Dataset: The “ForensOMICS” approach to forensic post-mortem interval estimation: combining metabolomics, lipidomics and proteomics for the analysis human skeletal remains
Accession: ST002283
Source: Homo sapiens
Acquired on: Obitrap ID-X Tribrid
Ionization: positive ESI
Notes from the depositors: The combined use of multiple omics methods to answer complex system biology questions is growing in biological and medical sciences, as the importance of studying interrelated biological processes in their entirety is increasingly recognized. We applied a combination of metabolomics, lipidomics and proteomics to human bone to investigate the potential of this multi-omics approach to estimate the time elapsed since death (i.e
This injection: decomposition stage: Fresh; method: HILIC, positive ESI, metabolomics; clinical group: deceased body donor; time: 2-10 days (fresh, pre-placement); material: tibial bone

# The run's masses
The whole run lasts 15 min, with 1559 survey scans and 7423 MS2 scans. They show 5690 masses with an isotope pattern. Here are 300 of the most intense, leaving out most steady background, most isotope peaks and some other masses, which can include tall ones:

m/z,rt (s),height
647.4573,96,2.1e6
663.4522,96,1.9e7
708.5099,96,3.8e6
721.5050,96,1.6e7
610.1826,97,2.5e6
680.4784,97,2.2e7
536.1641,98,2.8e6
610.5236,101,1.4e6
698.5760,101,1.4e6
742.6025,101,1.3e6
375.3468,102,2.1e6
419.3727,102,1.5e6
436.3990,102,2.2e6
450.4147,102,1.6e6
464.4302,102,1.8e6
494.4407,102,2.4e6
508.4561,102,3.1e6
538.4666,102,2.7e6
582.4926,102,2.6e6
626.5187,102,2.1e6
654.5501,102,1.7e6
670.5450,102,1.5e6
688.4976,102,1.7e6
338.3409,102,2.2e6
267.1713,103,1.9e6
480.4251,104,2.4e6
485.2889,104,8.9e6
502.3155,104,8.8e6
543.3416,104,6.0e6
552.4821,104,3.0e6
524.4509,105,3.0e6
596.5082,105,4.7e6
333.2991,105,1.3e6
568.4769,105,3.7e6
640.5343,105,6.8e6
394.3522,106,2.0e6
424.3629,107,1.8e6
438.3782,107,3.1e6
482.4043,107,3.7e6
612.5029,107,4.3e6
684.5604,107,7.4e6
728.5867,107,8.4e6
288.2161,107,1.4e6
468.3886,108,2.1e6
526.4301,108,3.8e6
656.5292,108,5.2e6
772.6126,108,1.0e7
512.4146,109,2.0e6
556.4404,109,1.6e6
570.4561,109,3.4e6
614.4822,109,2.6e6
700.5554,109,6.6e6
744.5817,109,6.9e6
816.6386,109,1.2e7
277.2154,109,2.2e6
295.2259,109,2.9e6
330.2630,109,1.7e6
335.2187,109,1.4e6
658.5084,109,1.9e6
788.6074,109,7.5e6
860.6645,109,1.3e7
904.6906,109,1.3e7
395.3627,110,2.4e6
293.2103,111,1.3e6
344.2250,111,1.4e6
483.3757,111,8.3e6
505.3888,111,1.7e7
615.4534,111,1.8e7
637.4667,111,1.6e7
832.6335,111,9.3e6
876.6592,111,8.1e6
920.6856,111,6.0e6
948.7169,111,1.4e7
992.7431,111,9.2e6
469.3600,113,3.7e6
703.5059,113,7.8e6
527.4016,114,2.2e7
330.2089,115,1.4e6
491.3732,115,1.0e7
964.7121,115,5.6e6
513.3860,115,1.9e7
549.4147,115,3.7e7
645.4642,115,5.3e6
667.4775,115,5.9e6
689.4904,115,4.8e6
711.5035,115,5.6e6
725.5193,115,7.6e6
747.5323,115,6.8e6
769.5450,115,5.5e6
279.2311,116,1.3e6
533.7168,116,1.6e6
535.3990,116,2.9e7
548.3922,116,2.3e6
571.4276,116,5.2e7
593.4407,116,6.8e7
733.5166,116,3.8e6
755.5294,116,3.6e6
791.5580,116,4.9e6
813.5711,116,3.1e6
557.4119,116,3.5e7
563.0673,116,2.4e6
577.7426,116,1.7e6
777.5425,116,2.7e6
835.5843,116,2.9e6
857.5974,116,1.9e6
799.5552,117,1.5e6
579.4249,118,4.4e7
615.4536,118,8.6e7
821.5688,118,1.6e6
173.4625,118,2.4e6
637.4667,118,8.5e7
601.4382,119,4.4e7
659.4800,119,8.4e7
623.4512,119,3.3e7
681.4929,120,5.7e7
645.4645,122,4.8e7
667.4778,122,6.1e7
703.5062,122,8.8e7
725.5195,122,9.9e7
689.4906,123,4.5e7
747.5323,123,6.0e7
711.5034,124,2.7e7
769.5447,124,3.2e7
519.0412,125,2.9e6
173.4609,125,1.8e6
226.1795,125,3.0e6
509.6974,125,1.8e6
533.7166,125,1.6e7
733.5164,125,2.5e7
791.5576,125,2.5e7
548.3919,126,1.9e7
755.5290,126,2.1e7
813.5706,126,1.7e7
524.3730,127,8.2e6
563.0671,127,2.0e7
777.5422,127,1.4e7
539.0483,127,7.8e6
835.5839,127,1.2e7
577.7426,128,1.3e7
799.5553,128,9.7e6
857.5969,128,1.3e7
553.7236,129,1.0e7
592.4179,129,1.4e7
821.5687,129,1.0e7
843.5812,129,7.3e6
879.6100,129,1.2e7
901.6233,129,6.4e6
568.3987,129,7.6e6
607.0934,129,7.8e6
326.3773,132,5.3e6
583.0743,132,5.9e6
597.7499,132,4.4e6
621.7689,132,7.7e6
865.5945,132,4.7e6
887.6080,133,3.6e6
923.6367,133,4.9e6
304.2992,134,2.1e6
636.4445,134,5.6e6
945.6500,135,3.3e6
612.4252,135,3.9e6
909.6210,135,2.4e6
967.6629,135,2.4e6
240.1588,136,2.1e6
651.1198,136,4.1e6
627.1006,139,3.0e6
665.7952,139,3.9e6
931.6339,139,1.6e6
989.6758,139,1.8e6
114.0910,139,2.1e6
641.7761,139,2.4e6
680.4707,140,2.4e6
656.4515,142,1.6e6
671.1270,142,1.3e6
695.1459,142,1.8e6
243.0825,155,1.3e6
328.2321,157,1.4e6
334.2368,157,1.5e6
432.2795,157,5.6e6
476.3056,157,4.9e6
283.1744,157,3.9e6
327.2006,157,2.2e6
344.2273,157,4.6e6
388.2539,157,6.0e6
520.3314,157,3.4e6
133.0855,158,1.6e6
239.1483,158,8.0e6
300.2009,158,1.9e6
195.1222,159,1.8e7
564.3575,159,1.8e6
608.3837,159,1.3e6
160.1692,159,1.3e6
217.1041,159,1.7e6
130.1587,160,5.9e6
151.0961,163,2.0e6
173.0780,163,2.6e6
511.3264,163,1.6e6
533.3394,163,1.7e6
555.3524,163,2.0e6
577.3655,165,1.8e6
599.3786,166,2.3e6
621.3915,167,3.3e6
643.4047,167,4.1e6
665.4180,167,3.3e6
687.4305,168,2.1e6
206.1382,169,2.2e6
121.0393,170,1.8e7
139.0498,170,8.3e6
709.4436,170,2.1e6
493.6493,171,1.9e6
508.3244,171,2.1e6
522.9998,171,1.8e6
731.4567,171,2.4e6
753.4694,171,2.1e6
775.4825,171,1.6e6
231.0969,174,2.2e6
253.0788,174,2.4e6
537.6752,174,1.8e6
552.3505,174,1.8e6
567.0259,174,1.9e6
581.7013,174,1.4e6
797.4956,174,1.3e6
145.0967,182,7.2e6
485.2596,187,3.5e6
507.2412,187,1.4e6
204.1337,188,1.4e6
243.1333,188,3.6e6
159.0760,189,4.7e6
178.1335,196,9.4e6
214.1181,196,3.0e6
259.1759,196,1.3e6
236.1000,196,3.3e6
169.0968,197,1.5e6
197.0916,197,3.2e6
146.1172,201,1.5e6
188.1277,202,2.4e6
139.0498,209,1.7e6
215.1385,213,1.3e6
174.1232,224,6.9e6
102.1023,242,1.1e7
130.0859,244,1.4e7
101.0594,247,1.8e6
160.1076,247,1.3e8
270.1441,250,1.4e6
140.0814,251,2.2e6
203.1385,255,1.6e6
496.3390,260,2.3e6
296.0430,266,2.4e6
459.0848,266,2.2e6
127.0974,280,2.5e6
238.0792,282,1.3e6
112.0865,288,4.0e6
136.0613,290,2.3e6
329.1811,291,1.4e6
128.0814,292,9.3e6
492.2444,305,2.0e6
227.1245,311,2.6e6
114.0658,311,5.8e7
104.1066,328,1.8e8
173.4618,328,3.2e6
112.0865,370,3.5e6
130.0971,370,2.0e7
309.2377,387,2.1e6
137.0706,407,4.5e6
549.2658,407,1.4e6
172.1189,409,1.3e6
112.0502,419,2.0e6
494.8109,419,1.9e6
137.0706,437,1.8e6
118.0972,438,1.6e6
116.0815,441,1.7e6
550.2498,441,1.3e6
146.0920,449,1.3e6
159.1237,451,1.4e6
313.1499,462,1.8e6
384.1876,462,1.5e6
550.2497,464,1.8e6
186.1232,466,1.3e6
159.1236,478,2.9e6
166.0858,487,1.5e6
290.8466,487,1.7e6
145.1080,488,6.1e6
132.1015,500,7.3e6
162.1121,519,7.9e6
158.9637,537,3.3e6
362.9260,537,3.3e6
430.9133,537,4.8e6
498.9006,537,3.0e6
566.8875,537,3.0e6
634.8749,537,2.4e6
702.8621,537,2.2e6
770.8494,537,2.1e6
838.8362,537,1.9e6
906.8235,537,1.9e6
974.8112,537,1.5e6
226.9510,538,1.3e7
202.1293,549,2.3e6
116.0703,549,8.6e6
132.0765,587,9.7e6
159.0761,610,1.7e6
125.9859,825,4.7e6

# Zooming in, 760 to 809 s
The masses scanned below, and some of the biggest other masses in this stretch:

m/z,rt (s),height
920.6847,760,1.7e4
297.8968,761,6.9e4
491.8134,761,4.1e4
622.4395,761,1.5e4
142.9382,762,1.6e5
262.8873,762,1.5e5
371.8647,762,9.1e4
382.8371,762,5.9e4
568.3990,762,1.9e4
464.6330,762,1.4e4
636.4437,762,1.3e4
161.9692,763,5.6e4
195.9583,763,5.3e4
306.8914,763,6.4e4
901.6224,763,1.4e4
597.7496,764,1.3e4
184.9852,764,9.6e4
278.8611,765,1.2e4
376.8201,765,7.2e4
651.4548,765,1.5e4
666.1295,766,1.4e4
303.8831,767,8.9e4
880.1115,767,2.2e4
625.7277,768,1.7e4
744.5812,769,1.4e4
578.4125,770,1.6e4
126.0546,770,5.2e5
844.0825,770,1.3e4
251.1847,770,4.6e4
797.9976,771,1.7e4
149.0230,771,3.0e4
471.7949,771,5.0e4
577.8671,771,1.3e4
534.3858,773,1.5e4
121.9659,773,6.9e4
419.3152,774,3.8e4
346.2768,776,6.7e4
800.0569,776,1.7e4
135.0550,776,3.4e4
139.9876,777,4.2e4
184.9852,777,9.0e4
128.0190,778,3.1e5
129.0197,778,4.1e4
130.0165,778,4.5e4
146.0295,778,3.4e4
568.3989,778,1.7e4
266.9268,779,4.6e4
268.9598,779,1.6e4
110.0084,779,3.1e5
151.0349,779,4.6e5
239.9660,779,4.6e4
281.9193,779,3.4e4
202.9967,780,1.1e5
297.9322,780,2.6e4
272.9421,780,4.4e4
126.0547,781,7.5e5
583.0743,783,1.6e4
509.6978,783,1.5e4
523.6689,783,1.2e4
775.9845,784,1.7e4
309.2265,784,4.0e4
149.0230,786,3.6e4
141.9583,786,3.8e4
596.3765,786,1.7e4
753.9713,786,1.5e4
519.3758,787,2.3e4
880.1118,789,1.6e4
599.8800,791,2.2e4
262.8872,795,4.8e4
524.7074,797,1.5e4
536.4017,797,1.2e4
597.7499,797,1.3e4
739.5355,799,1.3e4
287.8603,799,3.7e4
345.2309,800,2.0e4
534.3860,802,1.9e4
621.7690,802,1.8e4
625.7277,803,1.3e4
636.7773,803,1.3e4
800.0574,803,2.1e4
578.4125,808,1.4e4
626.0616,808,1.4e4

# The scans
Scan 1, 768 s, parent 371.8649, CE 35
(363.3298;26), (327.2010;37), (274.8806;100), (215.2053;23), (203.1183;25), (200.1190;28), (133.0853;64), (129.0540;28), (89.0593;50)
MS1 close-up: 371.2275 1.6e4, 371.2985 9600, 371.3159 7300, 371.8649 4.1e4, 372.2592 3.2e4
No confident formula. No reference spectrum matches. The spectrum may be mixed.

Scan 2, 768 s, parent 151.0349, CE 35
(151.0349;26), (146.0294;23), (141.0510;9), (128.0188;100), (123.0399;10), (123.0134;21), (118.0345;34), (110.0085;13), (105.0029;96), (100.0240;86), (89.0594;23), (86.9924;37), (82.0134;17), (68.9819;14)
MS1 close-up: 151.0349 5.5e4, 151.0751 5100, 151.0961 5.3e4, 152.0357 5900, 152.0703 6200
Probably not a sample metabolite as such: magnesium adduct ion, MgC5H7N2O2+. The spectrum may be mixed.

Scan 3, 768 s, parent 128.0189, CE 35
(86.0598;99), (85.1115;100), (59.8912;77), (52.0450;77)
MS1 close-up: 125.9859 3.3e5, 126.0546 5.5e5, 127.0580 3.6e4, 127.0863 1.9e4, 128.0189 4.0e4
Probably not a sample metabolite as such: magnesium adduct ion, MgC3H6NO3+. A better scan would help confirm this.

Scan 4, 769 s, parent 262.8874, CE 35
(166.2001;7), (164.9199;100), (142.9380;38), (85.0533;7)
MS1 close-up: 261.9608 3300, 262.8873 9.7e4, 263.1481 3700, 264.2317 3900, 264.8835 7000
Likely inorganic or metal-containing ion.

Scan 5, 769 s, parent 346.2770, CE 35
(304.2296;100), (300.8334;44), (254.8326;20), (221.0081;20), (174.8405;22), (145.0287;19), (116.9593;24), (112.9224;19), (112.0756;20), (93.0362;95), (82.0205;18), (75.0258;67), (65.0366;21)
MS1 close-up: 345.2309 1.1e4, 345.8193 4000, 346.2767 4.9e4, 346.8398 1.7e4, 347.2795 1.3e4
Neutral losses: C3H6 to 304.2296. Tentative formulas, best first: C19H40NO2S+, score 0.10. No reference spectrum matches.

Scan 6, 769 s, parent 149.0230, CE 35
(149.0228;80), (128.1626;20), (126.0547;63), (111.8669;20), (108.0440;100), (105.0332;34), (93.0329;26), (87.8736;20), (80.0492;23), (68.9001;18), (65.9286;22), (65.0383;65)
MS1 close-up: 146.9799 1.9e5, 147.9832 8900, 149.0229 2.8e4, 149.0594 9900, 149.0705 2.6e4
Ion formula probably C8H5O3+. Much of the strong signal is not assigned to this ion. The spectrum may be mixed.

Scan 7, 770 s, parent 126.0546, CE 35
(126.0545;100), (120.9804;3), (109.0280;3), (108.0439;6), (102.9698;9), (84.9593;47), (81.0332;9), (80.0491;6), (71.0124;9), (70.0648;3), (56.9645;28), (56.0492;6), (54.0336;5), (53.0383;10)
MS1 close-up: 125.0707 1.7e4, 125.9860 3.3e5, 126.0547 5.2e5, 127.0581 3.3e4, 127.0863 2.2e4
C6H8NO2+; most likely C6H7NO2 as [M+H]+. No structure assigned.

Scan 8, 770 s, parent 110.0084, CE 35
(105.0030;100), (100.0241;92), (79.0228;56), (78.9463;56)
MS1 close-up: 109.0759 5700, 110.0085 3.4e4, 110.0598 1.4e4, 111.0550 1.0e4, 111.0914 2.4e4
Probably not a sample metabolite as such: magnesium adduct ion, MgC3H4NO2+. A better scan would help confirm this.

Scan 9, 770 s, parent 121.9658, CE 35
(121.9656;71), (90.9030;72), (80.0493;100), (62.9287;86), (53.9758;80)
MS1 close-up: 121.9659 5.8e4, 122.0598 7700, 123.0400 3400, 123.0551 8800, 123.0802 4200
Likely inorganic or metal-containing ion.

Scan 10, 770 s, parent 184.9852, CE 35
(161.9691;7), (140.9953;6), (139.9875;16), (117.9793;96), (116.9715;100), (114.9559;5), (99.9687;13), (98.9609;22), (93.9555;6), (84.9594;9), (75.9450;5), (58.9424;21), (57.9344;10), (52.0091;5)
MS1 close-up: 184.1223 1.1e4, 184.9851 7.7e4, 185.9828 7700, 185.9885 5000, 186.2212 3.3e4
Likely inorganic or metal-containing ion.

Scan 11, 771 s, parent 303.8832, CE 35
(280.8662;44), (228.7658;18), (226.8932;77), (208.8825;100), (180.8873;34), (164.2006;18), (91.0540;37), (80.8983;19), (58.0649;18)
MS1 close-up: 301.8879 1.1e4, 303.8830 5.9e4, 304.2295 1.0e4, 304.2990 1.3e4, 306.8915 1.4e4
Likely inorganic or metal-containing ion.

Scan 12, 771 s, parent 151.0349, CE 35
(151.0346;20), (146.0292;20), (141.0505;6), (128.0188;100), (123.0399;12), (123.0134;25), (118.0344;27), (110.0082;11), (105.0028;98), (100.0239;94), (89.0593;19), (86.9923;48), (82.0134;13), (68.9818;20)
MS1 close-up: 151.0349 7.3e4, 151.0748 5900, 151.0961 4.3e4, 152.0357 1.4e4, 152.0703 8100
Probably not a sample metabolite as such: magnesium adduct ion, MgC5H7N2O2+.

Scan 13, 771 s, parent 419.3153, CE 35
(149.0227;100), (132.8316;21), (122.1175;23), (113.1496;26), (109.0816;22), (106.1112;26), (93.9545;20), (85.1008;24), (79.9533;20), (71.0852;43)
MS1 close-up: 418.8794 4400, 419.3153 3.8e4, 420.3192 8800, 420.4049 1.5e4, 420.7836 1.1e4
C26H43O4+; most likely C26H42O4 as [M+H]+. No structure assigned. Class: Benzene and substituted derivatives.
Peak assignments: 71.0852 = C5H11+ | 85.1008 = C6H13+ | 149.0227 = C8H5O3+

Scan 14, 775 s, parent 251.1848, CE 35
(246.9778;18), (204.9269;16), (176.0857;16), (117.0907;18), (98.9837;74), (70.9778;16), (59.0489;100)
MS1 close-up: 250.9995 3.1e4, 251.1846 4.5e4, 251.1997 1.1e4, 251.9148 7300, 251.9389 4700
The ion is C12H27O5+. A better scan would help confirm this. Much of the strong signal is not assigned to this ion.

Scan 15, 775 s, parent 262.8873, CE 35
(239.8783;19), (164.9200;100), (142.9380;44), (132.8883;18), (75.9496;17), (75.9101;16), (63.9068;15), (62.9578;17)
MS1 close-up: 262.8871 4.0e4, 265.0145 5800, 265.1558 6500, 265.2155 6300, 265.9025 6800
Likely inorganic or metal-containing ion.

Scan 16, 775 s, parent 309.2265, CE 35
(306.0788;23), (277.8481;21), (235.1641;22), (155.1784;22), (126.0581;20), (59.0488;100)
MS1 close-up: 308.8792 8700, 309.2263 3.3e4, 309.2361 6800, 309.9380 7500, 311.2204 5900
[M+H]+ of C15H32O6; best candidate, uncertain: PPG (5), CC(O)COC(C)COC(C)COC(C)COC(C)CO.
Ranked candidates for C15H32O6 [M+H]+: PPG (5), CC(O)COC(C)COC(C)COC(C)COC(C)CO (0.57) | something else (0.43)
Peak assignments: 59.0488 = C3H7O+ | 155.1784 = C11H23+

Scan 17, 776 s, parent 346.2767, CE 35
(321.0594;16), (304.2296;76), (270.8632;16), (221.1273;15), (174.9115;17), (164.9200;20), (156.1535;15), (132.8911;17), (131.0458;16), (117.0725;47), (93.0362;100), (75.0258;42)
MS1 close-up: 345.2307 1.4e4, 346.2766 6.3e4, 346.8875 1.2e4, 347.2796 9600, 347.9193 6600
Neutral losses: C3H6 to 304.2296. Tentative formulas, best first: C19H40NO2S+, score 0.20. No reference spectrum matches.

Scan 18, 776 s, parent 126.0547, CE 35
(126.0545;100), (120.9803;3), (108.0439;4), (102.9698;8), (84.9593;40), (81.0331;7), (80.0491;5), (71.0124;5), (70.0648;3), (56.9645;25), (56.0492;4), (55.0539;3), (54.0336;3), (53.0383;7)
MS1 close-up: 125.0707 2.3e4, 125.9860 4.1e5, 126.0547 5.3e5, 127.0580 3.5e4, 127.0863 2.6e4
C6H8NO2+; most likely C6H7NO2 as [M+H]+. No structure assigned.

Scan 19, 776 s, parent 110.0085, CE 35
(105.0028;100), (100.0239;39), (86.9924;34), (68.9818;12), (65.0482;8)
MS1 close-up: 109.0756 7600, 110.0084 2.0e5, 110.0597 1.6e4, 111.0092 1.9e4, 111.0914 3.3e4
Probably not a sample metabolite as such: magnesium adduct ion, MgC3H4NO2+.

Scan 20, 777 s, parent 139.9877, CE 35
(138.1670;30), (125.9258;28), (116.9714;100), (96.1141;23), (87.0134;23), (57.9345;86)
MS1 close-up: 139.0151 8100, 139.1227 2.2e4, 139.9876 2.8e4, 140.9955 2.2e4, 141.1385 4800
Likely inorganic or metal-containing ion.

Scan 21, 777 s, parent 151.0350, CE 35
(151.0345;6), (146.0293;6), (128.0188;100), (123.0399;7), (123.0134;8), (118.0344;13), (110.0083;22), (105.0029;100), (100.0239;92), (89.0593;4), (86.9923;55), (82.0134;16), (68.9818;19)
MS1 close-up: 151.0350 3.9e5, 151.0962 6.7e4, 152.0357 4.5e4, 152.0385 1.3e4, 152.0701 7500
Probably not a sample metabolite as such: magnesium adduct ion, MgC5H7N2O2+.

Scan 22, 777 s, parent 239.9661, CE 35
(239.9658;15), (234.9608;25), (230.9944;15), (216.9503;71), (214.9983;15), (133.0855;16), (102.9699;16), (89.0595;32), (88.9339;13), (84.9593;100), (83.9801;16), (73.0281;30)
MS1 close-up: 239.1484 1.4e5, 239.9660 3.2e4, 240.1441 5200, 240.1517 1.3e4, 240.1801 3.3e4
Probably not a sample metabolite as such: calcium adduct ion, CaC3H6NO9+. The spectrum may be mixed.

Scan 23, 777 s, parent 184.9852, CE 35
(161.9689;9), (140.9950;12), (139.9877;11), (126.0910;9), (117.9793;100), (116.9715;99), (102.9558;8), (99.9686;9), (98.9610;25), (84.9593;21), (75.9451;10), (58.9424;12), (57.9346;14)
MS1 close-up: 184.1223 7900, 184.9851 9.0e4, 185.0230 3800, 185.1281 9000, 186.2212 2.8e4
Likely inorganic or metal-containing ion.

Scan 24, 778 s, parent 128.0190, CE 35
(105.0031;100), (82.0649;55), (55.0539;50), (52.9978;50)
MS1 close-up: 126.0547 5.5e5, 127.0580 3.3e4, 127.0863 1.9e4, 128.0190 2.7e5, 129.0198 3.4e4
Probably not a sample metabolite as such: magnesium adduct ion, MgC3H6NO3+. A better scan would help confirm this.

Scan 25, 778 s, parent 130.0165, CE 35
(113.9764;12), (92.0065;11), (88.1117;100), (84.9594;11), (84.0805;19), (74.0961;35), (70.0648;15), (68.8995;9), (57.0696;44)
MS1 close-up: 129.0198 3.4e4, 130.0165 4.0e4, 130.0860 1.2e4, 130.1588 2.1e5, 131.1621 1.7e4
No confident formula. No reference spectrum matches. The spectrum may be mixed.

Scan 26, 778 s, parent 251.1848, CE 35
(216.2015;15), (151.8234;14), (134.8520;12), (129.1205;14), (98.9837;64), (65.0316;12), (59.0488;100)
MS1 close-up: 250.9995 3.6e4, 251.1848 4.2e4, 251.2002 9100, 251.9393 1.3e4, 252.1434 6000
Ion formula probably C12H27O5+. Much of the strong signal is not assigned to this ion. The spectrum may be mixed.

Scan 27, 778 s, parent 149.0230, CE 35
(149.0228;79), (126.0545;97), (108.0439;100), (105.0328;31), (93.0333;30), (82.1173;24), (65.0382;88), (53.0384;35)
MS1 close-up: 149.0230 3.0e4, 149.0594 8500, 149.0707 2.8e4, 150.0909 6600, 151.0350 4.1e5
The ion is C8H5O3+. A better scan would help confirm this. The spectrum may be mixed.

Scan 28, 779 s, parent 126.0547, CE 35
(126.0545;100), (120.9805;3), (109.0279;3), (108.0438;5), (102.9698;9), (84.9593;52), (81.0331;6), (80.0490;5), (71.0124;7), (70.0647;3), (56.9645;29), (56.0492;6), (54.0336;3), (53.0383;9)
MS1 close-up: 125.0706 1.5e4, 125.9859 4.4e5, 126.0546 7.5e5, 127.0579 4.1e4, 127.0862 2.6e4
C6H8NO2+; most likely C6H7NO2 as [M+H]+. No structure assigned.

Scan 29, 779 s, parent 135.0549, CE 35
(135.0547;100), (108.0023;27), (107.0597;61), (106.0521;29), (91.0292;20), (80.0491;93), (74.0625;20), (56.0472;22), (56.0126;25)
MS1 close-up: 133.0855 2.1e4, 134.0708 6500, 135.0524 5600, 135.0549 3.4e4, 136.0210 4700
The ion is C7H7N2O+.
Peak assignments: 56.0126 = C2H2NO+ | 80.0491 = C5H6N+ | 91.0292 = C5H3N2+ | 106.0521 = C6H6N2+• | 107.0597 = C6H7N2+ | 135.0547 = C7H7N2O+ (precursor)

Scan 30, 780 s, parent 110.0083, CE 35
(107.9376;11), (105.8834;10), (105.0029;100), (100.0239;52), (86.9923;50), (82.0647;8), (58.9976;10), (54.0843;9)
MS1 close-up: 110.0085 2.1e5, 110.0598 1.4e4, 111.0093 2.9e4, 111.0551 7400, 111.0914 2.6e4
Probably not a sample metabolite as such: magnesium adduct ion, MgC3H4NO2+.

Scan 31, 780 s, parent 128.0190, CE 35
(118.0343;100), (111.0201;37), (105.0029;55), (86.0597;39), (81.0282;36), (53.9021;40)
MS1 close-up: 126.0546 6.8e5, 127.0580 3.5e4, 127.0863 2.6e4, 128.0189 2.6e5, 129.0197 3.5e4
Probably not a sample metabolite as such: magnesium adduct ion, MgC3H6NO3+. A better scan would help confirm this.

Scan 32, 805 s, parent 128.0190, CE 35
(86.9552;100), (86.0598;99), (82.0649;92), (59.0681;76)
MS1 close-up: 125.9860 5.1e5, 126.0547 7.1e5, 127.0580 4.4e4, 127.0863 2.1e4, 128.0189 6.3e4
Likely inorganic or metal-containing ion. A better scan would help confirm this.

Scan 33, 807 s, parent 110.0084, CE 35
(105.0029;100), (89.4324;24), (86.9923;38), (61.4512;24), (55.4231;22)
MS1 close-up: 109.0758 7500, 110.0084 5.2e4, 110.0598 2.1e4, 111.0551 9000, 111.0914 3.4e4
Probably not a sample metabolite as such: magnesium adduct ion, MgC3H4NO2+. A better scan would help confirm this.

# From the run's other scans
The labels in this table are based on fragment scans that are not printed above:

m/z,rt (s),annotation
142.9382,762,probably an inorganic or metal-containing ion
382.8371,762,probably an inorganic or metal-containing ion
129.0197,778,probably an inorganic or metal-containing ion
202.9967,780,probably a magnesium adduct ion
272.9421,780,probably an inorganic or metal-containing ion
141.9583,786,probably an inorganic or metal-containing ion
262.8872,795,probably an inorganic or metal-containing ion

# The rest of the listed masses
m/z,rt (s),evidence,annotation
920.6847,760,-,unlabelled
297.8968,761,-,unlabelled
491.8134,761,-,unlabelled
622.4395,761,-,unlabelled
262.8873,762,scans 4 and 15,probably an inorganic or metal-containing ion
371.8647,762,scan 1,unlabelled
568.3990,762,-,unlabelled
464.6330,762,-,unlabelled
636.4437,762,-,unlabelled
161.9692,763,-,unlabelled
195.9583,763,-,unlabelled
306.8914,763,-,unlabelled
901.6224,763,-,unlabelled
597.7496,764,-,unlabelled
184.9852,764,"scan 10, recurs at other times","probably an inorganic or metal-containing ion (perhaps background, or a peak's tail)"
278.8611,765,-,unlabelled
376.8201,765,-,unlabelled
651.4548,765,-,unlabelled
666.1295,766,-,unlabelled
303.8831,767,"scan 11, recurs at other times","probably an inorganic or metal-containing ion (perhaps background, or a peak's tail)"
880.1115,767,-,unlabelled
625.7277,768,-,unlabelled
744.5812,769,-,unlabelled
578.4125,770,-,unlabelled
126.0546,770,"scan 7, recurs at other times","probably C6H7NO2 [M+H]+ (perhaps background, or a peak's tail)"
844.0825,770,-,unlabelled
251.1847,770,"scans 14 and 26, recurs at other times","probably C12H27O5+ (the spectrum may be mixed) (perhaps background, or a peak's tail)"
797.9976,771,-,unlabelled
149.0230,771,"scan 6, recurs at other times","tentatively C8H5O3+ (the spectrum may be mixed) (perhaps background, or a peak's tail)"
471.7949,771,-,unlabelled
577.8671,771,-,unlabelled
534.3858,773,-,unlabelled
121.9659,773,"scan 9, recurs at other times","probably an inorganic or metal-containing ion (perhaps background, or a peak's tail)"
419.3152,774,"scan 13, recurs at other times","probably C26H42O4 [M+H]+ (perhaps background, or a peak's tail)"
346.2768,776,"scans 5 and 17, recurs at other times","unlabelled (perhaps background, or a peak's tail)"
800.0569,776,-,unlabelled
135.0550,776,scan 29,C7H7N2O+
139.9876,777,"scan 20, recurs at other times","probably an inorganic or metal-containing ion (perhaps background, or a peak's tail)"
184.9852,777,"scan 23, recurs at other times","probably an inorganic or metal-containing ion (perhaps background, or a peak's tail)"
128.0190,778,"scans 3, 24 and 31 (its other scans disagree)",probably a magnesium adduct ion
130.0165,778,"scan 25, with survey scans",probably an isotope peak of 128.0190
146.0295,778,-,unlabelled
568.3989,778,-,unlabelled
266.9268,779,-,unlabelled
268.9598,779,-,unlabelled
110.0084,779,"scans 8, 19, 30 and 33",probably a magnesium adduct ion
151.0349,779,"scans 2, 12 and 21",probably a magnesium adduct ion
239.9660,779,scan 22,probably a calcium adduct ion
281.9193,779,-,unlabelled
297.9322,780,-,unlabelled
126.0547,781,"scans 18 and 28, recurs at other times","probably C6H7NO2 [M+H]+ (perhaps background, or a peak's tail)"
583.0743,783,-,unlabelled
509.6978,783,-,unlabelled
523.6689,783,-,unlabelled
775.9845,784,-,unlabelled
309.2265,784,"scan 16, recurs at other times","tentatively PPG (5), C15H32O6 [M+H]+, usually a lab contaminant (perhaps background, or a peak's tail)"
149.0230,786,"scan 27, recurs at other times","probably C8H5O3+ (the spectrum may be mixed) (perhaps background, or a peak's tail)"
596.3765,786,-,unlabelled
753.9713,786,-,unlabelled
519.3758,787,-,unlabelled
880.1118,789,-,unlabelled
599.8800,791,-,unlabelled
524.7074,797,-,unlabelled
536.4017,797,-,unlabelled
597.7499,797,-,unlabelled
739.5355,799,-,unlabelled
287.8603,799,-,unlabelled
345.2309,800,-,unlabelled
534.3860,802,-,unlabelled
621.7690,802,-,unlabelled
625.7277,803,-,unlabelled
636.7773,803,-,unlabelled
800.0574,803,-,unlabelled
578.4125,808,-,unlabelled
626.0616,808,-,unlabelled